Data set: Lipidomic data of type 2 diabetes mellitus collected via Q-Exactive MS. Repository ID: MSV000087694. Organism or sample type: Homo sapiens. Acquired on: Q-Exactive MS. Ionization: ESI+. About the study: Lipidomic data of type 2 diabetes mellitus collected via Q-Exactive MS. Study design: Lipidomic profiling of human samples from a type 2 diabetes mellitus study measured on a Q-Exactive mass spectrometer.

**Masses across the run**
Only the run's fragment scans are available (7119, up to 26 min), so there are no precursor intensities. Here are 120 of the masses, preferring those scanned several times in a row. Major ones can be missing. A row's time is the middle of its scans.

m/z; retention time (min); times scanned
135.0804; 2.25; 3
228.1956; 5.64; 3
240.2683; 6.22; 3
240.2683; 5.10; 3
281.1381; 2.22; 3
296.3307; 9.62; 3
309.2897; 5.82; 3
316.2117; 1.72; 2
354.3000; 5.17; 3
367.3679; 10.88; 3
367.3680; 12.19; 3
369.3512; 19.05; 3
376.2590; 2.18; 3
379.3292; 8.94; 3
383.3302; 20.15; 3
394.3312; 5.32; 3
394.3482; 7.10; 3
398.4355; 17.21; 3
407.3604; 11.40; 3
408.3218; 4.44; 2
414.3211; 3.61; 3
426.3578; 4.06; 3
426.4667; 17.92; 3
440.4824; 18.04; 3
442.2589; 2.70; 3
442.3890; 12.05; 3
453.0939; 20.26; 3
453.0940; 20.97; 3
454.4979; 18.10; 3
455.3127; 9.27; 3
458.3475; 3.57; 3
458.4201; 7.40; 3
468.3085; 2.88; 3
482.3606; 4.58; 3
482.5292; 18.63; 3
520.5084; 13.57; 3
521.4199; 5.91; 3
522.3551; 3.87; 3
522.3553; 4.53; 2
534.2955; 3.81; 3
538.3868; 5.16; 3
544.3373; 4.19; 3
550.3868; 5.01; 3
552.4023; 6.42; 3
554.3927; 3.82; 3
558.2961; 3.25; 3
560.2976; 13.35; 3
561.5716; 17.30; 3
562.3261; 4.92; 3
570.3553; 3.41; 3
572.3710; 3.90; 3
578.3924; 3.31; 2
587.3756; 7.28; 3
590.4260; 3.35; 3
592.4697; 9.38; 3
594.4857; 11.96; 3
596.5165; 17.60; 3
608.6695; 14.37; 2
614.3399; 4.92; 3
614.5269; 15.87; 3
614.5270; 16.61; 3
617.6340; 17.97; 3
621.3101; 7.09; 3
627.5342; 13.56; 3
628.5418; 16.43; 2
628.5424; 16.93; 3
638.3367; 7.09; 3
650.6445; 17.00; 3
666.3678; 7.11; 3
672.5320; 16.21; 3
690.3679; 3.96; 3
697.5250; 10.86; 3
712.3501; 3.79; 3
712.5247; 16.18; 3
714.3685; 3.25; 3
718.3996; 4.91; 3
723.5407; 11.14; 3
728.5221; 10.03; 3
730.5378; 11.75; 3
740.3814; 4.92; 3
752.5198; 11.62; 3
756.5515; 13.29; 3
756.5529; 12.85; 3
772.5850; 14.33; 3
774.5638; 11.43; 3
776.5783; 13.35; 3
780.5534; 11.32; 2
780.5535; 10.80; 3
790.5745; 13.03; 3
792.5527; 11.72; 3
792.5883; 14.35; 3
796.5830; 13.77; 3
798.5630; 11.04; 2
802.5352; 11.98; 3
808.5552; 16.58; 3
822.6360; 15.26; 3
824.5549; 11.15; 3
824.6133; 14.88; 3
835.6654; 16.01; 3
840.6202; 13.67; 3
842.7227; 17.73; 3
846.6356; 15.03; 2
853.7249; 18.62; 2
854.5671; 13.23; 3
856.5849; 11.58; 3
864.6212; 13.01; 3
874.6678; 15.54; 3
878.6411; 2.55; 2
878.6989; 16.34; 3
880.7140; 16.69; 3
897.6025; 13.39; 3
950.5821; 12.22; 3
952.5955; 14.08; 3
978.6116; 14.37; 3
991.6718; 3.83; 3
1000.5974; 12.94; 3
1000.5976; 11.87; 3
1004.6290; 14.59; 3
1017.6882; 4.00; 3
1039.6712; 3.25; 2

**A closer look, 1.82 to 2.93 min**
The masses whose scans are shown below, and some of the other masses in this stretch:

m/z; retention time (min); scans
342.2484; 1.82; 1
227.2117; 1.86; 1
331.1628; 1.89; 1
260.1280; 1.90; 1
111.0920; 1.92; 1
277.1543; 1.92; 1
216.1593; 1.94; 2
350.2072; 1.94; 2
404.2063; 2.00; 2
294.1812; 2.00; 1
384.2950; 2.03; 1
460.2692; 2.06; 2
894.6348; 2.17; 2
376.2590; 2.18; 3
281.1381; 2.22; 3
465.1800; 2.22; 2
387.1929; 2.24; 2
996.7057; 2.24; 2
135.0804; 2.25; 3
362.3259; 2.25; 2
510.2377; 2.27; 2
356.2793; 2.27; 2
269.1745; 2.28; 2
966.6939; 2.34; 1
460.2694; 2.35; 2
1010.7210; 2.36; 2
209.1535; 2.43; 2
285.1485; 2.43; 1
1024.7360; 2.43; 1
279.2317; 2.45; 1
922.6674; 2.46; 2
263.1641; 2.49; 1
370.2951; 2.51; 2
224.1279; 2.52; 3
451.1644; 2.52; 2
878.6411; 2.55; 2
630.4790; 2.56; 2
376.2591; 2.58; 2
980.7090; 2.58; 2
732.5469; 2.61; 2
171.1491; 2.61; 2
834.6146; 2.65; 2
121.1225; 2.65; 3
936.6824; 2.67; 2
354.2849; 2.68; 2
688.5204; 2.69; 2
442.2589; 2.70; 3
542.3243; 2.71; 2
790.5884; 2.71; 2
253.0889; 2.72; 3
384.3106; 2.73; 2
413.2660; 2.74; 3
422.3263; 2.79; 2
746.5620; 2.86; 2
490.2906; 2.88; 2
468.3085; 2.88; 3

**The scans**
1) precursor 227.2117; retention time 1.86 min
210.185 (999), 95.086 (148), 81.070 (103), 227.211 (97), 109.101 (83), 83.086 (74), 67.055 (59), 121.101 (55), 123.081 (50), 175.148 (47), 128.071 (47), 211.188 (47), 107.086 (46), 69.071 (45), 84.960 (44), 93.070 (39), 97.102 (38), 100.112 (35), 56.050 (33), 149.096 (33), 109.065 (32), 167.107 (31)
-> The ion is C13H27N2O+.
Annotated peaks:
- m/z 67.055 C5H7+
- m/z 69.071 C5H9+
- m/z 81.070 C6H9+
- m/z 83.086 C6H11+
- m/z 95.086 C7H11+
- m/z 107.086 C8H11+
- m/z 109.101 C8H13+
- m/z 121.101 C9H13+
- m/z 123.081 C8H11O+
- m/z 210.185 C13H24NO+ (loss of NH3)
- m/z 227.211 C13H27N2O+ precursor

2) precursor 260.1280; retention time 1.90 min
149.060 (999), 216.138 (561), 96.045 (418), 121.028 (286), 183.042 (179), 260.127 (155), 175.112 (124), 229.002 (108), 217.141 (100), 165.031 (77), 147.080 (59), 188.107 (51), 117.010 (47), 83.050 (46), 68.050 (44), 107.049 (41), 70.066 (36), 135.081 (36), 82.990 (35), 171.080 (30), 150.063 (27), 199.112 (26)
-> The ion is C15H18NO3+.
Annotated peaks:
- m/z 68.050 C4H6N+
- m/z 83.050 C5H7O+
- m/z 96.045 C5H6NO+
- m/z 107.049 C7H7O+
- m/z 121.028 C7H5O2+
- m/z 147.080 C10H11O+
- m/z 149.060 C9H9O2+
- m/z 175.112 C12H15O+ (loss of C3H3NO2)
- m/z 188.107 C12H14NO+ (loss of C3H4O2)
- m/z 216.138 C14H18NO+ (loss of CO2)
- m/z 260.127 C15H18NO3+ precursor

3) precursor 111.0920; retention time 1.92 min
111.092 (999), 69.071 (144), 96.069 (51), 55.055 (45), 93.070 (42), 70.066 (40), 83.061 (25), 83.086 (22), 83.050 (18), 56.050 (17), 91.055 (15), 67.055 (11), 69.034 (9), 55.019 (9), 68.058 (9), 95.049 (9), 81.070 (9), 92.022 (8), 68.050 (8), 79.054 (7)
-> The ion is C6H11N2+.
Annotated peaks:
- m/z 55.055 C4H7+ (loss of C2H4N2)
- m/z 56.050 C3H6N+ (loss of C3H5N)
- m/z 67.055 C5H7+ (loss of CH4N2)
- m/z 68.050 C4H6N+ (loss of C2H5N)
- m/z 69.071 C5H9+ (loss of CH2N2)
- m/z 70.066 C4H8N+ (loss of C2H3N)
- m/z 83.061 C4H7N2+ (loss of C2H4)
- m/z 111.092 C6H11N2+ precursor

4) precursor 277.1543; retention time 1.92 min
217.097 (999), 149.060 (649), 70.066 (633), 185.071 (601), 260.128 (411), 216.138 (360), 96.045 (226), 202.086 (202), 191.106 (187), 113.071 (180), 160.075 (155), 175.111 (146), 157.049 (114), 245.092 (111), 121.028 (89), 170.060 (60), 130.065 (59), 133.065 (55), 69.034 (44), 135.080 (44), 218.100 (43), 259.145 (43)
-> The ion is C15H21N2O3+.
Annotated peaks:
- m/z 69.034 C4H5O+
- m/z 70.066 C4H8N+
- m/z 96.045 C5H6NO+
- m/z 113.071 C5H9N2O+
- m/z 121.028 C7H5O2+
- m/z 130.065 C9H8N+
- m/z 133.065 C9H9O+
- m/z 135.080 C9H11O+
- m/z 149.060 C9H9O2+
- m/z 160.075 C10H10NO+
- m/z 175.111 C12H15O+
- m/z 191.106 C12H15O2+ (loss of C3H6N2O)
- m/z 202.086 C12H12NO2+ (loss of C3H9NO)
- m/z 216.138 C14H18NO+ (loss of CH3NO2)
- m/z 217.097 C12H13N2O2+ (loss of C3H8O)
- m/z 259.145 C15H19N2O2+ (loss of H2O)

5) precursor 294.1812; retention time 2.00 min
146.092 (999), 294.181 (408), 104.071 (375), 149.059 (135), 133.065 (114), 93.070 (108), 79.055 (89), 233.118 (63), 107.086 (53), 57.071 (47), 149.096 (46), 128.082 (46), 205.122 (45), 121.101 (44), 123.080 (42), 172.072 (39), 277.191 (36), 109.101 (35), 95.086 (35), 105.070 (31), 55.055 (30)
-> Best ion formula, uncertain: C15H24N3O3+.
Annotated peaks:
- m/z 57.071 C4H9+
- m/z 79.055 C6H7+
- m/z 93.070 C7H9+
- m/z 104.071 C4H10NO2+
- m/z 107.086 C8H11+
- m/z 121.101 C9H13+
- m/z 123.080 C8H11O+
- m/z 128.082 C5H10N3O+
- m/z 133.065 C9H9O+
- m/z 146.092 C5H12N3O2+
- m/z 149.059 C9H9O2+
- m/z 149.096 C10H13O+
- m/z 233.118 C14H17O3+ (loss of CH7N3)
- m/z 294.181 C15H24N3O3+ precursor

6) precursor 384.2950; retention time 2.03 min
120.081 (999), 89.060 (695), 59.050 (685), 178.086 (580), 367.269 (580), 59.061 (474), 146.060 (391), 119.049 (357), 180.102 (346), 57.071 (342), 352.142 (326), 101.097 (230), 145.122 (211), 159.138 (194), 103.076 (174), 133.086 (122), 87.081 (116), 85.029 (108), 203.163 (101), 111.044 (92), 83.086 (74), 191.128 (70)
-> The ion is C18H42NO7+. Likely class: Organooxygen compounds.
Annotated peaks:
- m/z 57.071 C4H9+
- m/z 59.050 C3H7O+
- m/z 83.086 C6H11+
- m/z 85.029 C4H5O2+
- m/z 87.081 C5H11O+
- m/z 89.060 C4H9O2+
- m/z 101.097 C6H13O+
- m/z 103.076 C5H11O2+
- m/z 111.044 C6H7O2+
- m/z 119.049 C8H7O+
- m/z 133.086 C6H13O3+
- m/z 145.122 C8H17O2+
- m/z 159.138 C9H19O2+
- m/z 180.102 C10H14NO2+
- m/z 191.128 C9H19O4+

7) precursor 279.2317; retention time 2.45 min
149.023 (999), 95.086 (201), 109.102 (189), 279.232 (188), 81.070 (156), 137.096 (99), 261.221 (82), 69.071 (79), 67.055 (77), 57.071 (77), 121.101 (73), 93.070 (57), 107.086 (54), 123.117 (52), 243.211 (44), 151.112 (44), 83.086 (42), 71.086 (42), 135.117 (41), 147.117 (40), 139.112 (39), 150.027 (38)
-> The ion is C18H31O2+. Another ion of the same compound would help confirm this. Some main peaks are unassigned, so the spectrum may be mixed.

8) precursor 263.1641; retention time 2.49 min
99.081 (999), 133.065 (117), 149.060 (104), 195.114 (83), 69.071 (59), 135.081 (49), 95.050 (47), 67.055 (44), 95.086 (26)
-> Ion C16H23O3+, likely [M+H]+ of C16H22O3; structure open.
Annotated peaks:
- m/z 67.055 C5H7+
- m/z 69.071 C5H9+
- m/z 95.050 C6H7O+
- m/z 99.081 C6H11O+
- m/z 133.065 C9H9O+
- m/z 135.081 C9H11O+
- m/z 149.060 C9H9O2+

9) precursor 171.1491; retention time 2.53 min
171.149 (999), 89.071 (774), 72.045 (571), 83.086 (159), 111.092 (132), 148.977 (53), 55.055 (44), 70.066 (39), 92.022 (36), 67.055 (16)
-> Ion C9H19N2O+, likely [M+H]+ of C9H18N2O; structure open.
Ranked candidates for C9H18N2O [M+H]+:
- 3-Cyclohexyl-1,1-dimethylurea, CN(C)C(=O)NC1CCCCC1: 0.28
- other: 0.72
Annotated peaks:
- m/z 55.055 C4H7+
- m/z 70.066 C4H8N+
- m/z 72.045 C3H6NO+ (loss of C6H13N)
- m/z 83.086 C6H11+ (loss of C3H8N2O)
- m/z 89.071 C3H9N2O+ (loss of C6H10)
- m/z 111.092 C6H11N2+ (loss of C3H8O)
- m/z 171.149 C9H19N2O+ precursor

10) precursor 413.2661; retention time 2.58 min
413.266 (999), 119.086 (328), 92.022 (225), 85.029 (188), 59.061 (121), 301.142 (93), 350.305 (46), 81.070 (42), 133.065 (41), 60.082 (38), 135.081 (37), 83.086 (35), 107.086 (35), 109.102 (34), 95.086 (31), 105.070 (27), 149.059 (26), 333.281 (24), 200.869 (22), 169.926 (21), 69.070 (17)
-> Ion C24H38NaO4+, likely [M+Na]+ of C24H38O4; structure open. Likely class: Benzene and substituted derivatives.
Annotated peaks:
- m/z 69.070 C5H9+
- m/z 81.070 C6H9+
- m/z 83.086 C6H11+
- m/z 85.029 C4H5O2+
- m/z 95.086 C7H11+
- m/z 105.070 C8H9+
- m/z 107.086 C8H11+
- m/z 109.102 C8H13+
- m/z 119.086 C9H11+
- m/z 133.065 C9H9O+
- m/z 135.081 C9H11O+
- m/z 301.142 C16H22NaO4+
- m/z 413.266 C24H38NaO4+ precursor

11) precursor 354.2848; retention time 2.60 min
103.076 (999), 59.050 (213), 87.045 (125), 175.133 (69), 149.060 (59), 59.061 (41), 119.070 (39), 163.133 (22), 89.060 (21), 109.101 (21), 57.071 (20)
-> Ion C17H40NO6+, likely [M+NH4]+ of C17H36O6; structure open. Likely class: Organooxygen compounds.
Ranked candidates for C17H36O6 [M+NH4]+:
- CCCCOCCOCCOCOCCOCCOCCCC: 0.42
- other: 0.58
Annotated peaks:
- m/z 59.050 C3H7O+
- m/z 87.045 C4H7O2+
- m/z 103.076 C5H11O2+
- m/z 175.133 C9H19O3+

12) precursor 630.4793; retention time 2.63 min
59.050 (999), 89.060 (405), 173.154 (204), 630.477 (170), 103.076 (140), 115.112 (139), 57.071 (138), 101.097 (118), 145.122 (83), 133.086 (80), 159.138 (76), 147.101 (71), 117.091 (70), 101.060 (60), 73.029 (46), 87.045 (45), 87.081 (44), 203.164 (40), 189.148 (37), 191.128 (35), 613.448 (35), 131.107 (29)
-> Ion C31H68NO11+, likely [M+NH4]+ of C31H64O11; structure open. Likely class: Organooxygen compounds.
Annotated peaks:
- m/z 57.071 C4H9+
- m/z 59.050 C3H7O+
- m/z 73.029 C3H5O2+
- m/z 87.045 C4H7O2+
- m/z 87.081 C5H11O+
- m/z 89.060 C4H9O2+
- m/z 101.060 C5H9O2+
- m/z 101.097 C6H13O+
- m/z 103.076 C5H11O2+
- m/z 115.112 C7H15O+
- m/z 117.091 C6H13O2+
- m/z 133.086 C6H13O3+
- m/z 145.122 C8H17O2+
- m/z 147.101 C7H15O3+
- m/z 159.138 C9H19O2+
- m/z 173.154 C10H21O2+
- m/z 630.477 C31H68NO11+ precursor

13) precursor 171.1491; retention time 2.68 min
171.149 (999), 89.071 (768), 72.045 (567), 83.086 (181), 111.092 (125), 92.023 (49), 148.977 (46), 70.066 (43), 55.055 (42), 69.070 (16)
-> Ion C9H19N2O+, likely [M+H]+ of C9H18N2O; structure open.
Ranked candidates for C9H18N2O [M+H]+:
- 3-Cyclohexyl-1,1-dimethylurea, CN(C)C(=O)NC1CCCCC1: 0.28
- other: 0.72
Annotated peaks:
- m/z 55.055 C4H7+
- m/z 70.066 C4H8N+
- m/z 72.045 C3H6NO+ (loss of C6H13N)
- m/z 83.086 C6H11+ (loss of C3H8N2O)
- m/z 89.071 C3H9N2O+ (loss of C6H10)
- m/z 111.092 C6H11N2+ (loss of C3H8O)
- m/z 171.149 C9H19N2O+ precursor

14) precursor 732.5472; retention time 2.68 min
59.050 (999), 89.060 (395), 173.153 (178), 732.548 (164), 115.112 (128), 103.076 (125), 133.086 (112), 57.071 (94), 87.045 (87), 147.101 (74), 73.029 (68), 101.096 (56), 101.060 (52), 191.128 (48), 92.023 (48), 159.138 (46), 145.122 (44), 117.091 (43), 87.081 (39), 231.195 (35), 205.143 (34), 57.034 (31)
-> Ion C36H78NO13+, likely [M+NH4]+ of C36H74O13; structure open. Likely class: Organooxygen compounds.
Annotated peaks:
- m/z 57.071 C4H9+
- m/z 59.050 C3H7O+
- m/z 73.029 C3H5O2+
- m/z 87.045 C4H7O2+
- m/z 89.060 C4H9O2+
- m/z 101.060 C5H9O2+
- m/z 101.096 C6H13O+
- m/z 103.076 C5H11O2+
- m/z 115.112 C7H15O+
- m/z 117.091 C6H13O2+
- m/z 133.086 C6H13O3+
- m/z 145.122 C8H17O2+
- m/z 147.101 C7H15O3+
- m/z 159.138 C9H19O2+
- m/z 173.153 C10H21O2+
- m/z 191.128 C9H19O4+
- m/z 732.548 C36H78NO13+ precursor

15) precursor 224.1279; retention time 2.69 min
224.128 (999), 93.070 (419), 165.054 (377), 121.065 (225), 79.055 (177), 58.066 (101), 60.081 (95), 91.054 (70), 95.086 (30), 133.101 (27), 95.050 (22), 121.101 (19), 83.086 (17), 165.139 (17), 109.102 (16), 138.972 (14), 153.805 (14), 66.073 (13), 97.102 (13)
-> The ion is C12H18NO3+.
Ranked candidates for C12H18NO3 [M]+:
- tyrosine betaine, C[N+](C)(C)C(Cc1ccc(O)cc1)C(=O)O: 0.10
- C[N+](C)(C)CC(OC(=O)O)c1ccccc1 (in silico): 0.05
- other: 0.85
Annotated peaks:
- m/z 58.066 C3H8N+
- m/z 60.081 C3H10N+
- m/z 79.055 C6H7+
- m/z 83.086 C6H11+
- m/z 91.054 C7H7+
- m/z 93.070 C7H9+
- m/z 95.050 C6H7O+
- m/z 95.086 C7H11+
- m/z 121.065 C8H9O+
- m/z 121.101 C9H13+
- m/z 133.101 C10H13+ (loss of C2H5NO3)
- m/z 165.054 C9H9O3+ (loss of C3H9N)
- m/z 224.128 C12H18NO3+ precursor

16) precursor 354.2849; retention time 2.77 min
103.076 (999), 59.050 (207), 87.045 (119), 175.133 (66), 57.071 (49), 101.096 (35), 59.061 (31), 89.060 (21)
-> Ion C17H40NO6+, likely [M+NH4]+ of C17H36O6; structure open. Likely class: Organooxygen compounds.
Ranked candidates for C17H36O6 [M+NH4]+:
- CCCCOCCOCCOCOCCOCCOCCCC: 0.42
- other: 0.58
Annotated peaks:
- m/z 57.071 C4H9+
- m/z 59.050 C3H7O+
- m/z 87.045 C4H7O2+
- m/z 103.076 C5H11O2+
- m/z 175.133 C9H19O3+

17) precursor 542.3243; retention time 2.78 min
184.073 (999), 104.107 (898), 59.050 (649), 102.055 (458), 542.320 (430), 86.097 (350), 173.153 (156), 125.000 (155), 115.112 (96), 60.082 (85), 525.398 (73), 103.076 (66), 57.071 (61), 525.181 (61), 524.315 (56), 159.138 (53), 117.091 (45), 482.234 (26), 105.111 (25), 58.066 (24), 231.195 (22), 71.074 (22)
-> [M+H]+ of LPC 20:5, C28H48NO7P (rule-based lipid annotation).
Annotated peaks:
- m/z 57.071 C4H9+
- m/z 59.050 C3H7O+
- m/z 60.082 C3H10N+
- m/z 86.097 C5H12N+
- m/z 102.055 C4H8NO2+
- m/z 103.076 C5H11O2+
- m/z 104.107 C5H14NO+
- m/z 115.112 C7H15O+
- m/z 117.091 C6H13O2+
- m/z 125.000 C2H6O4P+
- m/z 159.138 C9H19O2+
- m/z 173.153 C10H21O2+
- m/z 184.073 C5H15NO4P+
- m/z 524.315 C28H47NO6P+ (loss of H2O)
- m/z 542.320 C28H49NO7P+ precursor

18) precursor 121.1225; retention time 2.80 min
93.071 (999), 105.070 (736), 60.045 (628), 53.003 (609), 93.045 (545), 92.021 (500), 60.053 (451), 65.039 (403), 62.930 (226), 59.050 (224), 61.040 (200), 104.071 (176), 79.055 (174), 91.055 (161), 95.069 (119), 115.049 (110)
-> Formula: undetermined. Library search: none.

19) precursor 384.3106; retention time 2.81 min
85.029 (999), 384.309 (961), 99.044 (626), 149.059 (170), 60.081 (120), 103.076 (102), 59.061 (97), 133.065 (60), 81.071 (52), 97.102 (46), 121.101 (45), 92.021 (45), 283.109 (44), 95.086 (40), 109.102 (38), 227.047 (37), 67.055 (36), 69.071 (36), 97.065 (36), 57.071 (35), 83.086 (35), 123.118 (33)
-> Formula candidates: C22H42NO4+ 0.84. Top candidate: [M+H]+ of C22H41NO4. Assuming C22H42NO4+: assigned ions: 149.059 C9H9O2+, 133.065 C9H9O+, 121.101 C9H13+, 103.076 C5H11O2+, 99.044 C5H7O2+, 97.102 C7H13+, 85.029 C4H5O2+, 81.071 C6H9+, 60.081 C3H10N+. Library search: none.

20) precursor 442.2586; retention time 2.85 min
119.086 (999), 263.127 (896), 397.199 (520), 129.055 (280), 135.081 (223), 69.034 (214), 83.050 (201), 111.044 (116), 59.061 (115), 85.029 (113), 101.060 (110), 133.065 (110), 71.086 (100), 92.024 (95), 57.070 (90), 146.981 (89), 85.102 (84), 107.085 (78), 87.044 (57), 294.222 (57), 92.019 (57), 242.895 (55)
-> Small ions: 135.081 C9H11O+, 129.055 C6H9O3+, 119.086 C9H11+, 111.044 C6H7O2+, 107.085 C8H11+, 101.060 C5H9O2+, 87.044 C4H7O2+, 85.029 C4H5O2+, 83.050 C5H7O+, 71.086 C5H11+, 69.034 C4H5O+, 57.070 C4H9+. Formula: undetermined. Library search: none.

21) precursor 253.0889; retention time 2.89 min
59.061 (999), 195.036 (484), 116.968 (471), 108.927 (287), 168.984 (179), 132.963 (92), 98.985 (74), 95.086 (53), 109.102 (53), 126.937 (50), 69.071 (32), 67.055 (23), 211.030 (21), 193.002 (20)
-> Small ions: 109.102 C8H13+, 95.086 C7H11+. Formula: undetermined. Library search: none.

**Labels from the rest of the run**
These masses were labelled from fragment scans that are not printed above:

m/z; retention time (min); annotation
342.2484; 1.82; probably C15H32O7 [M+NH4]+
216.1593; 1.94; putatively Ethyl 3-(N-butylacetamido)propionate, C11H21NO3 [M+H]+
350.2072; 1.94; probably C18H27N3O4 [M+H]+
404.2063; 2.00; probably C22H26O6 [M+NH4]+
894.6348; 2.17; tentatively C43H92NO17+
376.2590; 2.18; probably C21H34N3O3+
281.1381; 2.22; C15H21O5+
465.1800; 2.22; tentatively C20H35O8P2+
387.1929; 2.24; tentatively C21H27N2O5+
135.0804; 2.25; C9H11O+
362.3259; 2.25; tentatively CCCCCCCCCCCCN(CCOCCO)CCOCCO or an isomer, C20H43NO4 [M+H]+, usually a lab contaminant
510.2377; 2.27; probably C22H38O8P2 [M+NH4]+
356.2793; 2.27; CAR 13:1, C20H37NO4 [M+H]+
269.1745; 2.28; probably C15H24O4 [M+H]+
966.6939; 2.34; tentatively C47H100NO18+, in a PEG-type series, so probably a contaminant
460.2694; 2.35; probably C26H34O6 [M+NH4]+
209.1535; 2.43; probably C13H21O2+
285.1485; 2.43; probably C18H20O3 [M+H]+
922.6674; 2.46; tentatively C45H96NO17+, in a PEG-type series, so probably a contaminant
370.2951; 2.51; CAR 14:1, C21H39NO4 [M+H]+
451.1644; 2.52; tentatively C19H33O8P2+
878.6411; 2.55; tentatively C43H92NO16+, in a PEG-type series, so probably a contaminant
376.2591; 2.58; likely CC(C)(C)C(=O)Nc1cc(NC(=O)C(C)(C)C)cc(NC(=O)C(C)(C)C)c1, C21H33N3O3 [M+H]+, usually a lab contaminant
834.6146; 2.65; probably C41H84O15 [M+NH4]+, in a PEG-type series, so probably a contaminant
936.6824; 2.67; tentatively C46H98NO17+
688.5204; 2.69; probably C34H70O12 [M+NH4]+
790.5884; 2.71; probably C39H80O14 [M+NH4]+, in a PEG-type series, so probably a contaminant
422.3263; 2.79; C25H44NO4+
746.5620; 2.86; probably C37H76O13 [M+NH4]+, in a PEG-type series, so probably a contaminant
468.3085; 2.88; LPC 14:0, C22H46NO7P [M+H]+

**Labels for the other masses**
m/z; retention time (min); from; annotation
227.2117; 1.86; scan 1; C13H27N2O+
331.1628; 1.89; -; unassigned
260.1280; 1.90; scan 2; C15H18NO3+
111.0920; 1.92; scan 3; C6H11N2+
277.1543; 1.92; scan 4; C15H21N2O3+
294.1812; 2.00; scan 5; tentatively C15H24N3O3+
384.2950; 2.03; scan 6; C18H42NO7+
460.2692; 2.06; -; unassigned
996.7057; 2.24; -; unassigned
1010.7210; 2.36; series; likely a PEG-type polymer or detergent, in a series 44.026 Da apart in neutral mass
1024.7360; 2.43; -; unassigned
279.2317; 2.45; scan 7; probably C18H31O2+ (the spectrum may be mixed)
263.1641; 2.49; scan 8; probably C16H22O3 [M+H]+
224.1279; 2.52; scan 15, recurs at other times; C12H18NO3+ (perhaps background, or a peak's tail)
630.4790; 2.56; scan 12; probably C31H64O11 [M+NH4]+
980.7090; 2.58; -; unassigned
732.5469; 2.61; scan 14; probably C36H74O13 [M+NH4]+
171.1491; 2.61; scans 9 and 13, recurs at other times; probably C9H18N2O [M+H]+ (perhaps background, or a peak's tail)
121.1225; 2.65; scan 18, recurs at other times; unassigned (perhaps background, or a peak's tail)
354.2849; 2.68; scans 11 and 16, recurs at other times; probably C17H36O6 [M+NH4]+ (perhaps background, or a peak's tail)
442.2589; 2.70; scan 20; unassigned
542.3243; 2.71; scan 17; LPC 20:5, C28H48NO7P [M+H]+
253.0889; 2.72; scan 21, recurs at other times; unassigned (perhaps background, or a peak's tail)
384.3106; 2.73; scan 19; unassigned
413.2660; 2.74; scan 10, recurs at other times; probably C24H38O4 [M+Na]+ (perhaps background, or a peak's tail)
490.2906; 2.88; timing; probably [M+Na]+ of the molecule that gives 468.3085 (LPC 14:0)

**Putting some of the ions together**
- At 2.88 min, 2 masses probably come from one molecule, LPC 14:0 (C22H46NO7P): 468.3085 [M+H]+ and 490.2906 [M+Na]+.